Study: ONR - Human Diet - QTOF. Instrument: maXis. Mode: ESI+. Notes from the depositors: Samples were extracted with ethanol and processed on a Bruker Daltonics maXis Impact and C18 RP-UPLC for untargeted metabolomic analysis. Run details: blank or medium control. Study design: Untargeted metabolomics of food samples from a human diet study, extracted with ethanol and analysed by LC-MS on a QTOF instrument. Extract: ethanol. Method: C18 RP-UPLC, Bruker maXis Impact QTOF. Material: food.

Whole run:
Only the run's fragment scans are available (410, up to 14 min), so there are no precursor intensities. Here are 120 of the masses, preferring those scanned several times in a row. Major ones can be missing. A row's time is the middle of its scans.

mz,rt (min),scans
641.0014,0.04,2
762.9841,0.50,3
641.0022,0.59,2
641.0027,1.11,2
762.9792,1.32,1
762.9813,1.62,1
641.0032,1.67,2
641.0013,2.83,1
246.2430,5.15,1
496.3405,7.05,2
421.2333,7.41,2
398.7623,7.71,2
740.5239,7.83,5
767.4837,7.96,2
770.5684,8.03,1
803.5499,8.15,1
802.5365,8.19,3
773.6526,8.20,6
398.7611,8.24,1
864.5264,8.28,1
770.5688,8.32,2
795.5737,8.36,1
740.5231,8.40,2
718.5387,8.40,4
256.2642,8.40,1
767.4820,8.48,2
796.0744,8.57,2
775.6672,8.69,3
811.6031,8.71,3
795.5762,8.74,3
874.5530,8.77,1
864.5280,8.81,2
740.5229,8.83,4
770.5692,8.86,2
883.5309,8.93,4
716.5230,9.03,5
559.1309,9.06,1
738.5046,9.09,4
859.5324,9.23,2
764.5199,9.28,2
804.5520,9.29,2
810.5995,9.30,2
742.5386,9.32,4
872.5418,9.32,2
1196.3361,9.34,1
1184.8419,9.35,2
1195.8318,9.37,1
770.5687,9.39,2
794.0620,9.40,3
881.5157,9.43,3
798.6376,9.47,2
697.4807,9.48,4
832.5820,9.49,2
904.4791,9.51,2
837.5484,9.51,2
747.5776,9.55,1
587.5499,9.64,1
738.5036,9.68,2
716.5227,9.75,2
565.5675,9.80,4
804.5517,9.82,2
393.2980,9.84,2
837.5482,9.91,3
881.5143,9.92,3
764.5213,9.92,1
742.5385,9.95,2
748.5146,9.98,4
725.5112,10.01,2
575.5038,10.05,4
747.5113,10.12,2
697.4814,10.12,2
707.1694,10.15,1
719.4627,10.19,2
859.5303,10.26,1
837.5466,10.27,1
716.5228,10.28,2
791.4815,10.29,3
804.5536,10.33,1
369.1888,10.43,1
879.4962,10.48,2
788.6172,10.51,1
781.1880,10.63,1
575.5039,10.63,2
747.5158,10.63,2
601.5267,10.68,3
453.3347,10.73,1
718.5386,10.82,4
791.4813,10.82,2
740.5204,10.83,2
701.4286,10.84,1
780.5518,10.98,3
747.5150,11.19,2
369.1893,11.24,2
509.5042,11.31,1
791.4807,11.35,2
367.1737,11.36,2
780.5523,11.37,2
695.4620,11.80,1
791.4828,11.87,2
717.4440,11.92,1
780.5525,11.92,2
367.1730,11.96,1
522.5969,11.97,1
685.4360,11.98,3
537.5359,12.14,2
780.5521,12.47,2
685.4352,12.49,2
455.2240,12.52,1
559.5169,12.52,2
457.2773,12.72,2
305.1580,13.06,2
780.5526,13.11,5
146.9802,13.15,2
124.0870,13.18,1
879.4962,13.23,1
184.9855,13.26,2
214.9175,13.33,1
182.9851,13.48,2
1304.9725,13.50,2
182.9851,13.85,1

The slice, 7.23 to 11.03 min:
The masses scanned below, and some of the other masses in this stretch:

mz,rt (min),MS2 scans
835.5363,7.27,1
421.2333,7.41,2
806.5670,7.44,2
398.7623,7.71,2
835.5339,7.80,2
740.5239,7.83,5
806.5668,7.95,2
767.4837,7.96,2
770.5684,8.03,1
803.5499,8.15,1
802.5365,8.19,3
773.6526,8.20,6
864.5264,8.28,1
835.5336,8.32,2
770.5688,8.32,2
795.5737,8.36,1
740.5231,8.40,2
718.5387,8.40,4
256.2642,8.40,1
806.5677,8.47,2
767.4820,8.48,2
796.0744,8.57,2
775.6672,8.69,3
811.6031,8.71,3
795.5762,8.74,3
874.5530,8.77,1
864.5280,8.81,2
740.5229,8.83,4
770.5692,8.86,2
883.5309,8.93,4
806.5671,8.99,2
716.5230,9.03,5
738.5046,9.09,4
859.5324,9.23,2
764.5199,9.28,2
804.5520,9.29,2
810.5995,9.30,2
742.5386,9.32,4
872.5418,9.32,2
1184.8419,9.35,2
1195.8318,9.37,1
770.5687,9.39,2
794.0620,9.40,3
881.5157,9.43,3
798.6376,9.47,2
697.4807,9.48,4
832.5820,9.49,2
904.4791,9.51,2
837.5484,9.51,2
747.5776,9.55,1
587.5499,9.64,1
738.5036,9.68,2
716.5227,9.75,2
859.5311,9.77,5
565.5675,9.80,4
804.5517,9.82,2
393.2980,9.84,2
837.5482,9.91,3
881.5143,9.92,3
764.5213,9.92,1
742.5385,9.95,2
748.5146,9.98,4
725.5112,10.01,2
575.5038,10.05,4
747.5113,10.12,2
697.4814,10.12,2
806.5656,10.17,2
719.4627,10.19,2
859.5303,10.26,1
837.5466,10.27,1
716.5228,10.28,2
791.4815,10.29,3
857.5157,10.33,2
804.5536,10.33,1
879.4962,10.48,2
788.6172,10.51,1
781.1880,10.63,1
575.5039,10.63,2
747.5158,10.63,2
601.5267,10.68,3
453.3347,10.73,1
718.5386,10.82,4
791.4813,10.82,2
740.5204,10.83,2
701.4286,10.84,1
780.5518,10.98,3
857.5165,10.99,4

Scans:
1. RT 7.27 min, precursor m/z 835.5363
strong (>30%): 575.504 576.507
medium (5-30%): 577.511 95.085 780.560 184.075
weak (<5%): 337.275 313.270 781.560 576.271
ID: Tentatively the lipid PI 34:2 (C43H79O13P, [M+H]+).
Annotated peaks: 575.504: C37H67O4+ | 337.275: C21H37O3+ | 95.085: C7H11+

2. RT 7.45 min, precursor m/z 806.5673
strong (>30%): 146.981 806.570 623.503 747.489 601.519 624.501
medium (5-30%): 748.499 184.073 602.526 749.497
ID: Ion formula probably C44H82NNaO8P+.
Annotated peaks: 806.570: precursor | 749.497: C40H73NNaO8P+• | 748.499: C41H74NaO8P+• | 146.981: C2H5NaO4P+

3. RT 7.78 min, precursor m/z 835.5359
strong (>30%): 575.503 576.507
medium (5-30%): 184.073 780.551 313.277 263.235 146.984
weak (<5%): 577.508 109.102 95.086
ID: Probably PI 34:2, C43H79O13P, as [M+H]+. This ion alone may not settle the call.
Annotated peaks: 575.503: C37H67O4+ | 146.984: C4H4O4P+ | 109.102: C8H13+ | 95.086: C7H11+

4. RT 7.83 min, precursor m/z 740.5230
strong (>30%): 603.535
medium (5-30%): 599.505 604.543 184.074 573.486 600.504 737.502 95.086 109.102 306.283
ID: Ion formula probably C41H75NO8P+. Class: Glycerophospholipids.
Annotated peaks: 603.535: C39H71O4+ | 599.505: C39H67O4+ | 573.486: C37H65O4+ | 95.086: C7H11+

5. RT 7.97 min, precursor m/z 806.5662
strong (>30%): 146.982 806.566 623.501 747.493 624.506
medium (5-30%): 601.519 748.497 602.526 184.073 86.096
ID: Ion formula probably C44H82NNaO8P+.
Annotated peaks: 806.566: precursor | 747.493: C41H73NaO8P+ | 146.982: C2H5NaO4P+ | 86.096: C5H12N+

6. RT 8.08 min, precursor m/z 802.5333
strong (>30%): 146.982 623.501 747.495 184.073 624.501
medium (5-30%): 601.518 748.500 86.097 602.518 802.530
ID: C44H78NNaO8P+; most likely C44H78NO8P as [M+Na]+. No structure assigned. A better scan would help confirm this.
Annotated peaks: 802.530: precursor | 624.501: C40H66NO4+ | 146.982: C2H5NaO4P+ | 86.097: C5H12N+

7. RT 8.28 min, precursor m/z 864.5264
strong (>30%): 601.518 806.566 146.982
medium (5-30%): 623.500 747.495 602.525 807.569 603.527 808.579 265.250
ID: Formula: undetermined. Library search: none.

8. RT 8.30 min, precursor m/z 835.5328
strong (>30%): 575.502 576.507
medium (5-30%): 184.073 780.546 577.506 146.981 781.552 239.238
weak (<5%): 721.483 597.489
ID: Tentatively the lipid PI 34:2 (C43H79O13P, [M+H]+).
Annotated peaks: 721.483: C41H70O8P+ | 575.502: C37H67O4+

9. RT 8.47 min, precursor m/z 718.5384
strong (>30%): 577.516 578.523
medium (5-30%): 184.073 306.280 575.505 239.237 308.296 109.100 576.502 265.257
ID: Ion formula C39H77NO8P+; adduct and structure open.

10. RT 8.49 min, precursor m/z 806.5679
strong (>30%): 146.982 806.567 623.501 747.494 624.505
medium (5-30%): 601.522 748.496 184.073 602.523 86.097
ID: Ion formula probably C44H82NNaO8P+.
Annotated peaks: 806.567: precursor | 747.494: C41H73NaO8P+ | 146.982: C2H5NaO4P+ | 86.097: C5H12N+

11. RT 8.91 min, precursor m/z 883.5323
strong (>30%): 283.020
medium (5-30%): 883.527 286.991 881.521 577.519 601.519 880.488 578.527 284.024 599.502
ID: C45H81NaO13P+; most likely C45H81O13P as [M+Na]+. No structure assigned. Class: Glycerophospholipids.
Annotated peaks: 283.020: C6H13NaO9P+

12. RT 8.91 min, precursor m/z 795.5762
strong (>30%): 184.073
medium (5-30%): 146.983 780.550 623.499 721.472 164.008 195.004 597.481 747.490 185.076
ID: Ion formula probably C45H81NO8P+. The selected precursor is its M+1 isotope peak.

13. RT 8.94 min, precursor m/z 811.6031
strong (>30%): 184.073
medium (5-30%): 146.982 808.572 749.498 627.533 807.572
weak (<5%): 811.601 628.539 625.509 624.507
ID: [M+H]+ of PC 38:4, C46H84NO8P. The selected precursor is its M+1 isotope peak.

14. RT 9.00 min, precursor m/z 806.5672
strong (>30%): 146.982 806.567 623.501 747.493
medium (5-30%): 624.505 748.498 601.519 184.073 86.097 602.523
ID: Ion formula probably C44H82NNaO8P+. Class: Glycerophospholipids.
Annotated peaks: 806.567: precursor | 747.493: C41H73NaO8P+ | 146.982: C2H5NaO4P+ | 86.097: C5H12N+

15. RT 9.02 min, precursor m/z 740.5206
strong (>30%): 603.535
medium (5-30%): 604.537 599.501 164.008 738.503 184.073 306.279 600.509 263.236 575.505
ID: Ion formula probably C41H75NO8P+.
Annotated peaks: 603.535: C39H71O4+ | 575.505: C37H67O4+ | 306.279: C20H36NO+

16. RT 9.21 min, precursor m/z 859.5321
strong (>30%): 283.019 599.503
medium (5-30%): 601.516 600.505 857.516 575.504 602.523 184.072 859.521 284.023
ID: Ion formula C45H80O13P+; adduct and structure open. A better scan would help confirm this.

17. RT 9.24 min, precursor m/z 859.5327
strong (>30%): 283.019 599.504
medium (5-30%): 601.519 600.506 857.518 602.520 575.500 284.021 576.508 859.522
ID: Ion formula C45H80O13P+; adduct and structure open. A better scan would help confirm this.

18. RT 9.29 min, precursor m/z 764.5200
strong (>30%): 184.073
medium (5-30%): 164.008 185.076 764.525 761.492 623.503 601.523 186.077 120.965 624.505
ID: Ion formula probably C41H76NNaO8P+.
Annotated peaks: 764.525: precursor | 164.008: C2H8NNaO4P+

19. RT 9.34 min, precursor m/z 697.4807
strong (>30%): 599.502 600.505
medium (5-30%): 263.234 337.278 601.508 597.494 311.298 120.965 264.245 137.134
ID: Ion formula probably C39H70O8P+. A better scan would help confirm this.

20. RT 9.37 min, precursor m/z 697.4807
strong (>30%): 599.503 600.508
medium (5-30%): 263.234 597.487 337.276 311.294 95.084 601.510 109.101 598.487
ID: C39H70O8P+; most likely C39H69O8P as [M+H]+. No structure assigned. A better scan would help confirm this.
Annotated peaks: 599.503: C39H67O4+ | 597.487: C39H65O4+ | 311.294: C20H39O2+ | 109.101: C8H13+

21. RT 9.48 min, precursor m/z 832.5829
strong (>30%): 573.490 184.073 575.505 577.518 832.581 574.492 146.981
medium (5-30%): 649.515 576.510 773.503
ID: Ion formula probably C46H84NNaO8P+. A better scan would help confirm this.
Annotated peaks: 832.581: precursor | 575.505: C37H67O4+ | 573.490: C37H65O4+ | 146.981: C2H5NaO4P+

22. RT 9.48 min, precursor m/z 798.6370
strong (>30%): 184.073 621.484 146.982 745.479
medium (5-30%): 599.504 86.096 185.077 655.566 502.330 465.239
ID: C46H89NO7P+; most likely C46H88NO7P as [M+H]+. No structure assigned.
Annotated peaks: 655.566: C43H75O4+ | 621.484: C34H70O7P+ | 502.330: C26H49NO6P+ | 86.096: C5H12N+

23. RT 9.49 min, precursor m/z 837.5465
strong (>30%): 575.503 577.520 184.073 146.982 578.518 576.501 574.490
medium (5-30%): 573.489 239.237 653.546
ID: Formula: undetermined. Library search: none.

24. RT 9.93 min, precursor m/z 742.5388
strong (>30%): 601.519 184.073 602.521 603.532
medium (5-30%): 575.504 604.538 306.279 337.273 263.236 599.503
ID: Ion formula C41H77NO8P+; adduct and structure open.
Annotated peaks: 601.519: C39H69O4+ | 599.503: C39H67O4+ | 575.504: C37H67O4+ | 337.273: C21H37O3+ | 306.279: C20H36NO+ | 263.236: C18H31O+

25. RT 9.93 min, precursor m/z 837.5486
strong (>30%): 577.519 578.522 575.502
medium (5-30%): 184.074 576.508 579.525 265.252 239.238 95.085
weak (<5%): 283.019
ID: C43H82O13P+; most likely C43H81O13P as [M+H]+. No structure assigned. Class: Glycerophospholipids.
Annotated peaks: 577.519: C37H69O4+ | 575.502: C37H67O4+ | 265.252: C18H33O+ | 239.238: C16H31O+ | 95.085: C7H11+

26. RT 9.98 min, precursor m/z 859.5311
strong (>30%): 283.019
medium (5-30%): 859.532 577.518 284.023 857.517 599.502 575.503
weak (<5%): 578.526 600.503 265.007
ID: C43H81NaO13P+; most likely C43H81O13P as [M+Na]+. No structure assigned.
Annotated peaks: 859.532: precursor | 283.019: C6H13NaO9P+

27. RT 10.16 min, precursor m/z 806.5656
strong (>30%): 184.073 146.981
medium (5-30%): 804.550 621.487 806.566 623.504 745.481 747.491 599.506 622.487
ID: C46H81NO8P+; most likely C46H80NO8P as [M+H]+. No structure assigned.
Annotated peaks: 806.566: precursor | 623.504: C41H67O4+ | 599.506: C39H67O4+

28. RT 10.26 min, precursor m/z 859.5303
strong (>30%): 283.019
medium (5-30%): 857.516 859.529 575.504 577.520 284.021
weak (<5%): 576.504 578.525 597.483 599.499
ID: C43H81NaO13P+; most likely C43H81O13P as [M+Na]+. No structure assigned.
Annotated peaks: 859.529: precursor | 577.520: C37H69O4+ | 575.504: C37H67O4+ | 283.019: C6H13NaO9P+

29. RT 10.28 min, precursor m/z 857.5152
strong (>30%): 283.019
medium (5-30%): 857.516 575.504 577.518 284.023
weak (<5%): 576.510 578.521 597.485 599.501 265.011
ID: C43H79NaO13P+; most likely C43H79O13P as [M+Na]+. No structure assigned.
Annotated peaks: 857.516: precursor | 575.504: C37H67O4+ | 283.019: C6H13NaO9P+

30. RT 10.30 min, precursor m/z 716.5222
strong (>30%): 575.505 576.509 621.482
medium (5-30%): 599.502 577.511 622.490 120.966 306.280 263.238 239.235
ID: Ion formula C39H75NO8P+; adduct and structure open.
Annotated peaks: 575.505: C37H67O4+ | 306.280: C20H36NO+ | 263.238: C18H31O+

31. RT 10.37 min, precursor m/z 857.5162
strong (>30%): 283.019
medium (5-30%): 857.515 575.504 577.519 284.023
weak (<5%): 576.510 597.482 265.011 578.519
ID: C43H79NaO13P+; most likely C43H79O13P as [M+Na]+. No structure assigned.
Annotated peaks: 857.515: precursor | 283.019: C6H13NaO9P+

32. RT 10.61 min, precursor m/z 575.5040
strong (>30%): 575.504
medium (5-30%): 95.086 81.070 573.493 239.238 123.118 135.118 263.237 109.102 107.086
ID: Ion formula C37H67O4+; adduct and structure open.
Annotated peaks: 575.504: precursor | 263.237: C18H31O+ | 239.238: C16H31O+ | 123.118: C9H15+ | 109.102: C8H13+ | 107.086: C8H11+ | 95.086: C7H11+ | 81.070: C6H9+

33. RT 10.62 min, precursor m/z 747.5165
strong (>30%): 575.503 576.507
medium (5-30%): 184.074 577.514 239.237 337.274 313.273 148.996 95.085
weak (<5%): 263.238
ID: C40H76O10P+; most likely C40H75O10P as [M+H]+. No structure assigned.
Annotated peaks: 575.503: C37H67O4+ | 337.274: C21H37O3+ | 313.273: C19H37O3+ | 263.238: C18H31O+ | 239.237: C16H31O+ | 95.085: C7H11+

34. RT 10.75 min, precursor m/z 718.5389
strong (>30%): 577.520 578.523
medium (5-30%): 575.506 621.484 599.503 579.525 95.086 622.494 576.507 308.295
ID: Fragments are those of a phosphatidylethanolamine. Mass fits PE 34:1, C39H76NO8P, as [M+H]+.
Annotated peaks: 621.484: C34H70O7P+ | 577.520: C37H69O4+ | 308.295: C20H38NO+ | 95.086: C7H11+

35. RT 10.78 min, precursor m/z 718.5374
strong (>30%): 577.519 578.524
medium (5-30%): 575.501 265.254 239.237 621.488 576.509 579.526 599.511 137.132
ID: [M+H]+ of PE 34:1, C39H76NO8P (rule-based lipid annotation).
Annotated peaks: 621.488: C34H70O7P+ | 577.519: C37H69O4+ | 265.254: C18H33O+ | 239.237: C16H31O+ | 137.132: C10H17+

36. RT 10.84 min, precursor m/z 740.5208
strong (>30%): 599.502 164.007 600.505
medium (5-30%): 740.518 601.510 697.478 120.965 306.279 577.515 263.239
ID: Comes out with scan 34, and together they fit one molecule, C39H76NO8P, as [M+H]+ there and [M+Na]+ here. [M+Na]+ of PE 34:1, C39H76NO8P. This ion alone may not settle the call.
Annotated peaks: 740.518: precursor | 697.478: C37H71NaO8P+ | 599.502: C37H68NaO4+ | 577.515: C35H70NaO4+ | 306.279: C20H36NO+

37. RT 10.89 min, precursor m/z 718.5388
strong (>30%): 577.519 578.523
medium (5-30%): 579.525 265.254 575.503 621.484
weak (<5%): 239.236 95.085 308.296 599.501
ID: [M+H]+ of PE 34:1, C39H76NO8P (rule-based lipid annotation).
Annotated peaks: 621.484: C34H70O7P+ | 577.519: C37H69O4+ | 575.503: C37H67O4+ | 265.254: C18H33O+

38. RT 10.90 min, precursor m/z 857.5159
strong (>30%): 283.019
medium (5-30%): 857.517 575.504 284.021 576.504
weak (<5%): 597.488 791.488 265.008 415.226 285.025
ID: C43H79NaO13P+; most likely C43H79O13P as [M+Na]+. No structure assigned. Class: Glycerophospholipids.
Annotated peaks: 857.517: precursor | 597.488: C39H65O4+ | 575.504: C37H67O4+ | 283.019: C6H13NaO9P+

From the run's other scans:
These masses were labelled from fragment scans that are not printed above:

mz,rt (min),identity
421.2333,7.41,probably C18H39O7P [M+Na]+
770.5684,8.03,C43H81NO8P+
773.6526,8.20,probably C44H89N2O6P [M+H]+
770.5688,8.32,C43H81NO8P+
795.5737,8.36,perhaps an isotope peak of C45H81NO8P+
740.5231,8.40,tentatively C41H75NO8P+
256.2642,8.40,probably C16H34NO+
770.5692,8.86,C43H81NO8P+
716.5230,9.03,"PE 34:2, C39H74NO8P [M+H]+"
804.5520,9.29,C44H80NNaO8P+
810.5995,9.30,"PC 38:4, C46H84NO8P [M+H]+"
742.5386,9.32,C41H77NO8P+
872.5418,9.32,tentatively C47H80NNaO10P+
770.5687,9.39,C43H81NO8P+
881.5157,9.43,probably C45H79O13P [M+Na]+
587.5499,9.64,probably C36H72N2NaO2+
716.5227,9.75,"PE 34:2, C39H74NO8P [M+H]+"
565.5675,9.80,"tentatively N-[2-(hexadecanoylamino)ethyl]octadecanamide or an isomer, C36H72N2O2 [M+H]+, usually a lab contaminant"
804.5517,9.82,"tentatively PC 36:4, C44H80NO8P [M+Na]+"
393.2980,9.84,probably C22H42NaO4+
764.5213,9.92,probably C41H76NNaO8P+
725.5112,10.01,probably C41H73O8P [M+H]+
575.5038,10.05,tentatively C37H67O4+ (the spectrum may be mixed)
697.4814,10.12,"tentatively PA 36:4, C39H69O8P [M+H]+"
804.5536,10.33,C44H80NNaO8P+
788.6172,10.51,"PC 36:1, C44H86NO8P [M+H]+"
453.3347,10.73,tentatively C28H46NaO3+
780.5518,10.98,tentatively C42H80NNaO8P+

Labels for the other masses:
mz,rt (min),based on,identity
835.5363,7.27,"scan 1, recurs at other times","tentatively PI 34:2, C43H79O13P [M+H]+ (perhaps background, or a peak's tail)"
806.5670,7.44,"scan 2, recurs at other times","tentatively C44H82NNaO8P+ (perhaps background, or a peak's tail)"
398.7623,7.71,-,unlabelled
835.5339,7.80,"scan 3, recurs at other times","likely PI 34:2, C43H79O13P [M+H]+ (perhaps background, or a peak's tail)"
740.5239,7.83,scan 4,tentatively C41H75NO8P+
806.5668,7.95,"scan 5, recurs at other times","tentatively C44H82NNaO8P+ (perhaps background, or a peak's tail)"
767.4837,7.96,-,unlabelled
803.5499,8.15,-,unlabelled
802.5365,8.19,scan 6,probably C44H78NO8P [M+Na]+
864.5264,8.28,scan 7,unlabelled
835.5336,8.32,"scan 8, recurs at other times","tentatively PI 34:2, C43H79O13P [M+H]+ (perhaps background, or a peak's tail)"
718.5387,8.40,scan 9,probably C39H77NO8P+
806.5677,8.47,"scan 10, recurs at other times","tentatively C44H82NNaO8P+ (perhaps background, or a peak's tail)"
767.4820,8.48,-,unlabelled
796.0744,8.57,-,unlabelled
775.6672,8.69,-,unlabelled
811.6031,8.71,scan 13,perhaps an isotope peak of C46H85NO8P+
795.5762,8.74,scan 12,perhaps an isotope peak of C45H81NO8P+
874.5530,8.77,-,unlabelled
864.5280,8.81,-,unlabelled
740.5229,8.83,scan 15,tentatively C41H75NO8P+
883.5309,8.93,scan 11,probably C45H81O13P [M+Na]+
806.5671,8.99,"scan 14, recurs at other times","tentatively C44H82NNaO8P+ (perhaps background, or a peak's tail)"
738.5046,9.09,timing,probably [M+Na]+ of the molecule that gives 716.5230 (PE 34:2)
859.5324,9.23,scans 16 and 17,probably C45H80O13P+
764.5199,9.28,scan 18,tentatively C41H76NNaO8P+
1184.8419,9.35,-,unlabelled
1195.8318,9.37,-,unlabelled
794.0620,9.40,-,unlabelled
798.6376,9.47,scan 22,probably C46H88NO7P [M+H]+
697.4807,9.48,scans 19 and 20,probably C39H69O8P [M+H]+
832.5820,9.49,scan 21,tentatively C46H84NNaO8P+
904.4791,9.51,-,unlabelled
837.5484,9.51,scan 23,unlabelled
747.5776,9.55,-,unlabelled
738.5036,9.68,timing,probably [M+Na]+ of the molecule that gives 716.5227 (PE 34:2)
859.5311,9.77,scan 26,probably C43H81O13P [M+Na]+
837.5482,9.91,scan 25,probably C43H81O13P [M+H]+
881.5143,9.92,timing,probably [M+2Na-H]+ of the molecule that gives 837.5482 (C43H81O13P)
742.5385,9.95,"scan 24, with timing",probably [M+NH4]+ of the molecule that gives 725.5112 (C41H73O8P)
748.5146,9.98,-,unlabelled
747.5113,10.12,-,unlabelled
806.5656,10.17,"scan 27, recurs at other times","probably C46H80NO8P [M+H]+ (perhaps background, or a peak's tail)"
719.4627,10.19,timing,probably [M+Na]+ of the molecule that gives 697.4814 (tentatively PA 36:4)
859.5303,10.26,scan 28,probably C43H81O13P [M+Na]+
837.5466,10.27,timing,probably [M+H]+ of the molecule that gives 859.5303 (C43H81O13P)
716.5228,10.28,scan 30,C39H75NO8P+
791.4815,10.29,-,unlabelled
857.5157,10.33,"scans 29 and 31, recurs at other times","probably C43H79O13P [M+Na]+ (perhaps background, or a peak's tail)"
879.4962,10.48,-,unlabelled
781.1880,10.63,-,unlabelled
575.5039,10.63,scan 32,C37H67O4+
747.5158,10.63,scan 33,probably C40H75O10P [M+H]+
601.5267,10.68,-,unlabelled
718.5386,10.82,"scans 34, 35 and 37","PE 34:1, C39H76NO8P [M+H]+"
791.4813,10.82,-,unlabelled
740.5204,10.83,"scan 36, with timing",probably [M+Na]+ of the molecule that gives 718.5386 (PE 34:1)
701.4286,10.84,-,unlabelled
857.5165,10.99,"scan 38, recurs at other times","probably C43H79O13P [M+Na]+ (perhaps background, or a peak's tail)"

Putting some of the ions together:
- At 9.03 min, 2 masses probably come from one molecule, PE 34:2 (C39H74NO8P): 716.5230 [M+H]+ and 738.5046 [M+Na]+.
- At 9.75 min, 2 masses probably come from one molecule, PE 34:2 (C39H74NO8P): 716.5227 [M+H]+ and 738.5036 [M+Na]+.
- At 9.91 min, 2 masses probably come from one molecule, C43H81O13P: 837.5482 [M+H]+ and 881.5143 [M+2Na-H]+.
- At 10.01 min, 2 masses probably come from one molecule, C41H73O8P: 725.5112 [M+H]+ and 742.5385 [M+NH4]+.
- At 10.12 min, 2 masses probably come from one molecule, tentatively PA 36:4 (C39H69O8P): 697.4814 [M+H]+ and 719.4627 [M+Na]+.
- At 10.26 min, 2 masses probably come from one molecule, C43H81O13P: 859.5303 [M+Na]+ and 837.5466 [M+H]+.
- At 10.82 min, 2 masses probably come from one molecule, PE 34:1 (C39H76NO8P): 718.5386 [M+H]+ and 740.5204 [M+Na]+.